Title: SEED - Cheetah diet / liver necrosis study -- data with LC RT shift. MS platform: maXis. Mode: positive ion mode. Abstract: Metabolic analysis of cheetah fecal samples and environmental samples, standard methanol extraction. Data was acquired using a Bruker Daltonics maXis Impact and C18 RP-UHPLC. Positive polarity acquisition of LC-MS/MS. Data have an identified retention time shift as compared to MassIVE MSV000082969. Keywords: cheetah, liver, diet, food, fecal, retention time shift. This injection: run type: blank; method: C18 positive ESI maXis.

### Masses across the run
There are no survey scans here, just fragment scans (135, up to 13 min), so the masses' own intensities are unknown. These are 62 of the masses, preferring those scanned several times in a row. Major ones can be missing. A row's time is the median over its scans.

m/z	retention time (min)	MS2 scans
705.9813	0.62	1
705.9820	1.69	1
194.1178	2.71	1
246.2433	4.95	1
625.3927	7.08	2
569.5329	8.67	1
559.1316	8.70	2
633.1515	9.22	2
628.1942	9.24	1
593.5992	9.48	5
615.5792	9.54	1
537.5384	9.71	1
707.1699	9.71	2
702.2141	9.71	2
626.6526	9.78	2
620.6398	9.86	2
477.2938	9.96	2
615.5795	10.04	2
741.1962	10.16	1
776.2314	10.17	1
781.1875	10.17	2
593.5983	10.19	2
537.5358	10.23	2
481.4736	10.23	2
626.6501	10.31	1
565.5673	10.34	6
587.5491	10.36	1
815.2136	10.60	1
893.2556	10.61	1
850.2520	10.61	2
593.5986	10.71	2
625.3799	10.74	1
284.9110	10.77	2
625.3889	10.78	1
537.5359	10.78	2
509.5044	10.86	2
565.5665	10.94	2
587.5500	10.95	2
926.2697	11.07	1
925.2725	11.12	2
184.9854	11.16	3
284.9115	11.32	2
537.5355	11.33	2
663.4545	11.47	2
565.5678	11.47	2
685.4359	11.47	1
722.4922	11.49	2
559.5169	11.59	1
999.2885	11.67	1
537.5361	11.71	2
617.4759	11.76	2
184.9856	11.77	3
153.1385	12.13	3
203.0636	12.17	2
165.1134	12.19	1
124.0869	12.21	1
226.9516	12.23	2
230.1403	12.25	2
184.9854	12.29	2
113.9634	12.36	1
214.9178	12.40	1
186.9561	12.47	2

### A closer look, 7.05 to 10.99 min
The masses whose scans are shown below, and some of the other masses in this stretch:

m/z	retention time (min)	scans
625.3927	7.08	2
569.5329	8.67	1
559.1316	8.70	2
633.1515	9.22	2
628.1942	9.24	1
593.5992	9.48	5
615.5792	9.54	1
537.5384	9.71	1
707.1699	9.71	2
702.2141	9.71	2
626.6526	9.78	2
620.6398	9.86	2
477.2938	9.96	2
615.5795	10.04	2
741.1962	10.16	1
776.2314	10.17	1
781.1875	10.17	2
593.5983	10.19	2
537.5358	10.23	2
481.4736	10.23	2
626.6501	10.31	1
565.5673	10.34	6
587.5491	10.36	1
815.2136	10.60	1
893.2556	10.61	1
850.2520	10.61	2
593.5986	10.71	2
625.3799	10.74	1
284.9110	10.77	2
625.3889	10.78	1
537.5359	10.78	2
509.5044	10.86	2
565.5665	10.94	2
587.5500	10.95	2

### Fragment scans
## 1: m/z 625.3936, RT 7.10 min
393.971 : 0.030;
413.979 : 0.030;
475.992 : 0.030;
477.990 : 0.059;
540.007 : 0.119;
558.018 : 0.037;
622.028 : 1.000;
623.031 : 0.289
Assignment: Best ion formula, uncertain: C34H57O10+. The call may need more than this one scan. Much of the strong signal is not assigned to this ion.

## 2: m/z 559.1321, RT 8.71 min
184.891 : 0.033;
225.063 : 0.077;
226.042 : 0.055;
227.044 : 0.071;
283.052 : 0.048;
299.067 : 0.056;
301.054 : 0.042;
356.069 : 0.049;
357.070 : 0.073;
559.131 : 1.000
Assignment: Reads as siloxane background ion. This scan alone may not settle the call.

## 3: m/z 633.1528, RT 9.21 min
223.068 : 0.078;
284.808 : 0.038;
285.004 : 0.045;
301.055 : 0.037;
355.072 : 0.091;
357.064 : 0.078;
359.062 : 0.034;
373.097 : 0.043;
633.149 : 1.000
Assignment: Reads as siloxane background ion.

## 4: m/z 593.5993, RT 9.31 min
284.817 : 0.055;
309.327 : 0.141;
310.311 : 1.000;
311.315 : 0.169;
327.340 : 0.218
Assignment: [M+H]+ of C38H76N2O2; probably CCCCCCCCCCCCCCCCCC(=O)NCCNC(=O)CCCCCCCCCCCCCCCCC or a near isomer. Likely class: Fatty Acyls.
Peaks:
310.311: C20H40NO+
309.327: C20H41N2+

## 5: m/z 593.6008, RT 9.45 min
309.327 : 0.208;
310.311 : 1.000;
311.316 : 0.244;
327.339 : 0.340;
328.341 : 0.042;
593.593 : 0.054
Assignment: [M+H]+ of C38H76N2O2; probably CCCCCCCCCCCCCCCCCC(=O)NCCNC(=O)CCCCCCCCCCCCCCCCC or a near isomer. Likely class: Fatty Acyls.
Peaks:
593.593: precursor
310.311: C20H40NO+
309.327: C20H41N2+

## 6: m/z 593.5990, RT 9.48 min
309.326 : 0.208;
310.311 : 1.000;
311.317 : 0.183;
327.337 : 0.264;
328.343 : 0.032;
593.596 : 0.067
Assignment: [M+H]+ of C38H76N2O2; probably CCCCCCCCCCCCCCCCCC(=O)NCCNC(=O)CCCCCCCCCCCCCCCCC or a near isomer.
Peaks:
593.596: precursor
327.337: C20H43N2O+
310.311: C20H40NO+
309.326: C20H41N2+

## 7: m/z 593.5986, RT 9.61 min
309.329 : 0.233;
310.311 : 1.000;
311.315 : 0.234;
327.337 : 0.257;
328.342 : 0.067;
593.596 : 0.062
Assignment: [M+H]+ of C38H76N2O2; probably CCCCCCCCCCCCCCCCCC(=O)NCCNC(=O)CCCCCCCCCCCCCCCCC or a near isomer. Likely class: Fatty Acyls.
Peaks:
593.596: precursor
327.337: C20H43N2O+
310.311: C20H40NO+

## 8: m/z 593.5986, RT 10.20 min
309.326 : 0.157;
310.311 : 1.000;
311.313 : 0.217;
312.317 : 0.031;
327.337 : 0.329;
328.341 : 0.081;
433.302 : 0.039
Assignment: [M+H]+ of C38H76N2O2; probably CCCCCCCCCCCCCCCCCC(=O)NCCNC(=O)CCCCCCCCCCCCCCCCC or a near isomer. Likely class: Fatty Acyls.
Peaks:
327.337: C20H43N2O+
310.311: C20H40NO+
309.326: C20H41N2+

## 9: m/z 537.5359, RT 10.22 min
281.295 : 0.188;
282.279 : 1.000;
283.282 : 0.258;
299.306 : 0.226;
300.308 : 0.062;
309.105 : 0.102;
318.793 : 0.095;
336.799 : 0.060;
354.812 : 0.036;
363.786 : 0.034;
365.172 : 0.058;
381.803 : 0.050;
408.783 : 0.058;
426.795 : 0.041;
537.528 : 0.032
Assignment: [M+H]+ of C34H68N2O2; a weak lead is N-[2-(hexadecanoylamino)ethyl]hexadecanamide, CCCCCCCCCCCCCCCC(=O)NCCNC(=O)CCCCCCCCCCCCCCC or something close to it.
Peaks:
299.306: C18H39N2O+
282.279: C18H36NO+
281.295: C18H37N2+

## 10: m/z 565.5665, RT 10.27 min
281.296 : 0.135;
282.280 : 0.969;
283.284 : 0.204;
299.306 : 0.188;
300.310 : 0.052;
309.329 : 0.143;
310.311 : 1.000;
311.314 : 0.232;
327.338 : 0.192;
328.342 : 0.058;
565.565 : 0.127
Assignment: [M+H]+ of C36H72N2O2; probably N-[2-(hexadecanoylamino)ethyl]octadecanamide, CCCCCCCCCCCCCCCCCC(=O)NCCNC(=O)CCCCCCCCCCCCCCC or a near isomer. Likely class: Fatty Acyls.
Peaks:
565.565: precursor
327.338: C20H43N2O+
310.311: C20H40NO+
299.306: C18H39N2O+
282.280: C18H36NO+
281.296: C18H37N2+

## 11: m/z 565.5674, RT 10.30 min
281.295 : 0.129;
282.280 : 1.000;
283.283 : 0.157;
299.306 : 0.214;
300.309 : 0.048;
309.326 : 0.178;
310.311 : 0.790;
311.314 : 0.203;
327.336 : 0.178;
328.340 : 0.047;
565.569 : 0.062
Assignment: [M+H]+ of C36H72N2O2; probably N-[2-(hexadecanoylamino)ethyl]octadecanamide, CCCCCCCCCCCCCCCCCC(=O)NCCNC(=O)CCCCCCCCCCCCCCC or a near isomer.
Peaks:
565.569: precursor
327.336: C20H43N2O+
310.311: C20H40NO+
309.326: C20H41N2+
299.306: C18H39N2O+
282.280: C18H36NO+
281.295: C18H37N2+

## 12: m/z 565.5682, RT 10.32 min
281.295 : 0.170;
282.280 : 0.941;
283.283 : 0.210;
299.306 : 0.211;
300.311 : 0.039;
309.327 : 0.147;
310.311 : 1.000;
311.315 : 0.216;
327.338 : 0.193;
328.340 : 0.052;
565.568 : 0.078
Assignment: [M+H]+ of C36H72N2O2; probably N-[2-(hexadecanoylamino)ethyl]octadecanamide, CCCCCCCCCCCCCCCCCC(=O)NCCNC(=O)CCCCCCCCCCCCCCC or a near isomer.
Peaks:
565.568: precursor
327.338: C20H43N2O+
310.311: C20H40NO+
309.327: C20H41N2+
299.306: C18H39N2O+
282.280: C18H36NO+
281.295: C18H37N2+

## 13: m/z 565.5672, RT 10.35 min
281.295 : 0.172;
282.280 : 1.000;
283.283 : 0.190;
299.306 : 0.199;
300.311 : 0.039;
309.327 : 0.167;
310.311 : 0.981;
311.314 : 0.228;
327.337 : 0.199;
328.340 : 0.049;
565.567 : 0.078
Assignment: [M+H]+ of C36H72N2O2; probably N-[2-(hexadecanoylamino)ethyl]octadecanamide, CCCCCCCCCCCCCCCCCC(=O)NCCNC(=O)CCCCCCCCCCCCCCC or a near isomer. Likely class: Fatty Acyls.
Peaks:
565.567: precursor
327.337: C20H43N2O+
310.311: C20H40NO+
309.327: C20H41N2+
299.306: C18H39N2O+
282.280: C18H36NO+
281.295: C18H37N2+

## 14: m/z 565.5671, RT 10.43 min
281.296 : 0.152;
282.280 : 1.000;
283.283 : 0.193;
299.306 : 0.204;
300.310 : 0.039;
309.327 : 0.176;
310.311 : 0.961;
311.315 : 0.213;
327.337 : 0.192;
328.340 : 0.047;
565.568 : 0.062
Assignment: [M+H]+ of C36H72N2O2; probably N-[2-(hexadecanoylamino)ethyl]octadecanamide, CCCCCCCCCCCCCCCCCC(=O)NCCNC(=O)CCCCCCCCCCCCCCC or a near isomer. Likely class: Fatty Acyls.
Peaks:
565.568: precursor
327.337: C20H43N2O+
310.311: C20H40NO+
309.327: C20H41N2+
299.306: C18H39N2O+
282.280: C18H36NO+
281.296: C18H37N2+

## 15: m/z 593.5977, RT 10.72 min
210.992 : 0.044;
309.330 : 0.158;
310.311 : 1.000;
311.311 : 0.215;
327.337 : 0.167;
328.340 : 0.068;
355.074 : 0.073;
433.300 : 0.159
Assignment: C38H77N2O2+; most likely C38H76N2O2 as [M+H]+. No structure assigned. This scan alone may not settle the call.
Peaks:
327.337: C20H43N2O+
310.311: C20H40NO+
Candidates for C38H76N2O2 [M+H]+, with the chance of each:
CCCCCCCCCCCCCCCCCC(=O)NCCNC(=O)CCCCCCCCCCCCCCCCC 0.39
N-(2-aminoethyl)-N-octadecanoyloctadecanamide, CCCCCCCCCCCCCCCCCC(=O)N(CCN)C(=O)CCCCCCCCCCCCCCCCC 0.11
something else 0.50

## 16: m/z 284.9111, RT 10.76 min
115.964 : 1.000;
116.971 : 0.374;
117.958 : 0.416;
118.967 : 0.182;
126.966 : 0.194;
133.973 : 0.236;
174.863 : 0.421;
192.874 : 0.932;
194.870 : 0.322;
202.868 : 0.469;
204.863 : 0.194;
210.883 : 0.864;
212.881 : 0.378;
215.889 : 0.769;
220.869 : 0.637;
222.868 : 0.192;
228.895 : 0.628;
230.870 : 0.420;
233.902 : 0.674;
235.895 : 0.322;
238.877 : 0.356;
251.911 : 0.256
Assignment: Reads as inorganic or metal-containing ion.

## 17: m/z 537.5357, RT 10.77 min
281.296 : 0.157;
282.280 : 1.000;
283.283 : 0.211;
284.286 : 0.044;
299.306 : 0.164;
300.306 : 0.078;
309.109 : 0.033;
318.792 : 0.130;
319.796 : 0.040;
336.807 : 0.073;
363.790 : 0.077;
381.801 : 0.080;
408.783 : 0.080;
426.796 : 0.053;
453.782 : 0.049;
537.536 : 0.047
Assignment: [M+H]+ of C34H68N2O2; a weak lead is N-[2-(hexadecanoylamino)ethyl]hexadecanamide, CCCCCCCCCCCCCCCC(=O)NCCNC(=O)CCCCCCCCCCCCCCC or something close to it. Likely class: Fatty Acyls.
Peaks:
537.536: precursor
299.306: C18H39N2O+
282.280: C18H36NO+
281.296: C18H37N2+

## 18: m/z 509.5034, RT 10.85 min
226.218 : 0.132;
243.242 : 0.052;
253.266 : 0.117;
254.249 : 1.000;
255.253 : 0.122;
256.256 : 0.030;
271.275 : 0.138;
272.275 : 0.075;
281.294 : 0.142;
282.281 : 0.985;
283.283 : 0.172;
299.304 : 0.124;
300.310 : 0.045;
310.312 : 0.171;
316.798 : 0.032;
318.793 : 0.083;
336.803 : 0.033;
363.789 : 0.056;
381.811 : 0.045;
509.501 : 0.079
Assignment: The ion is C32H65N2O2+. This scan alone may not settle the call.

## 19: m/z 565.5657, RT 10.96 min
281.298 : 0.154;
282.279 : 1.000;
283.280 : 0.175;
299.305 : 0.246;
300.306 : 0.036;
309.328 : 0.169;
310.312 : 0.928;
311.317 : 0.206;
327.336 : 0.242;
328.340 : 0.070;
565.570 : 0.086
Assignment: [M+H]+ of C36H72N2O2; probably N-[2-(hexadecanoylamino)ethyl]octadecanamide, CCCCCCCCCCCCCCCCCC(=O)NCCNC(=O)CCCCCCCCCCCCCCC or a near isomer. Likely class: Fatty Acyls.
Peaks:
565.570: precursor
327.336: C20H43N2O+
310.312: C20H40NO+
309.328: C20H41N2+
299.305: C18H39N2O+
282.279: C18H36NO+

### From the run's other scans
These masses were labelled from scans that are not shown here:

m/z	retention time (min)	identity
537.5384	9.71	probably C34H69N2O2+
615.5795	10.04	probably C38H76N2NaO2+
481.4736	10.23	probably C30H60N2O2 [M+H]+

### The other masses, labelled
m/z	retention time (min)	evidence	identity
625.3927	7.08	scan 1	tentatively C34H57O10+ (the spectrum may be mixed)
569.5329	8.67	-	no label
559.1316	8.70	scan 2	probably a siloxane background ion
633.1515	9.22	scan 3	probably a siloxane background ion
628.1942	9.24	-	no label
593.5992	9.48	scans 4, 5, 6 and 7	likely CCCCCCCCCCCCCCCCCC(=O)NCCNC(=O)CCCCCCCCCCCCCCCCC or an isomer, C38H76N2O2 [M+H]+, usually a lab contaminant
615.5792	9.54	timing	probably [M+Na]+ of the molecule that gives 593.5992 (C38H76N2O2), usually a lab contaminant
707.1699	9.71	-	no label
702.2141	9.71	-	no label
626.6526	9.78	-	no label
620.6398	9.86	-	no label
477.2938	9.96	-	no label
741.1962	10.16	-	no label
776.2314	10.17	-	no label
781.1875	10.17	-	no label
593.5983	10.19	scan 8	likely CCCCCCCCCCCCCCCCCC(=O)NCCNC(=O)CCCCCCCCCCCCCCCCC or an isomer, C38H76N2O2 [M+H]+, usually a lab contaminant
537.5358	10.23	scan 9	tentatively N-[2-(hexadecanoylamino)ethyl]hexadecanamide or an isomer, C34H68N2O2 [M+H]+, usually a lab contaminant
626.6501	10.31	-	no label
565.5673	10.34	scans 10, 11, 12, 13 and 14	likely N-[2-(hexadecanoylamino)ethyl]octadecanamide or an isomer, C36H72N2O2 [M+H]+, usually a lab contaminant
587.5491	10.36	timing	probably [M+Na]+ of the molecule that gives 565.5673 (likely N-[2-(hexadecanoylamino)ethyl]octadecanamide or an isomer), usually a lab contaminant
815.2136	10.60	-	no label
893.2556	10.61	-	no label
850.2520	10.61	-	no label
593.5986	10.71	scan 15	probably C38H76N2O2 [M+H]+
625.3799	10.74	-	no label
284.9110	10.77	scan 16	probably an inorganic or metal-containing ion
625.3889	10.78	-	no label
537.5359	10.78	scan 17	tentatively N-[2-(hexadecanoylamino)ethyl]hexadecanamide or an isomer, C34H68N2O2 [M+H]+, usually a lab contaminant
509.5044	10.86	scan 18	probably C32H65N2O2+
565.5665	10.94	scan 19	likely N-[2-(hexadecanoylamino)ethyl]octadecanamide or an isomer, C36H72N2O2 [M+H]+, usually a lab contaminant
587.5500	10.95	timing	probably [M+Na]+ of the molecule that gives 565.5665 (likely N-[2-(hexadecanoylamino)ethyl]octadecanamide or an isomer), usually a lab contaminant

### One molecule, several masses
- At 9.48 min, 2 masses probably come from one molecule, likely CCCCCCCCCCCCCCCCCC(=O)NCCNC(=O)CCCCCCCCCCCCCCCCC or an isomer (C38H76N2O2), usually a lab contaminant: 593.5992 [M+H]+ and 615.5792 [M+Na]+.
- At 10.34 min, 2 masses probably come from one molecule, likely N-[2-(hexadecanoylamino)ethyl]octadecanamide or an isomer (C36H72N2O2), usually a lab contaminant: 565.5673 [M+H]+ and 587.5491 [M+Na]+.
- At 10.94 min, 2 masses probably come from one molecule, likely N-[2-(hexadecanoylamino)ethyl]octadecanamide or an isomer (C36H72N2O2), usually a lab contaminant: 565.5665 [M+H]+ and 587.5500 [M+Na]+.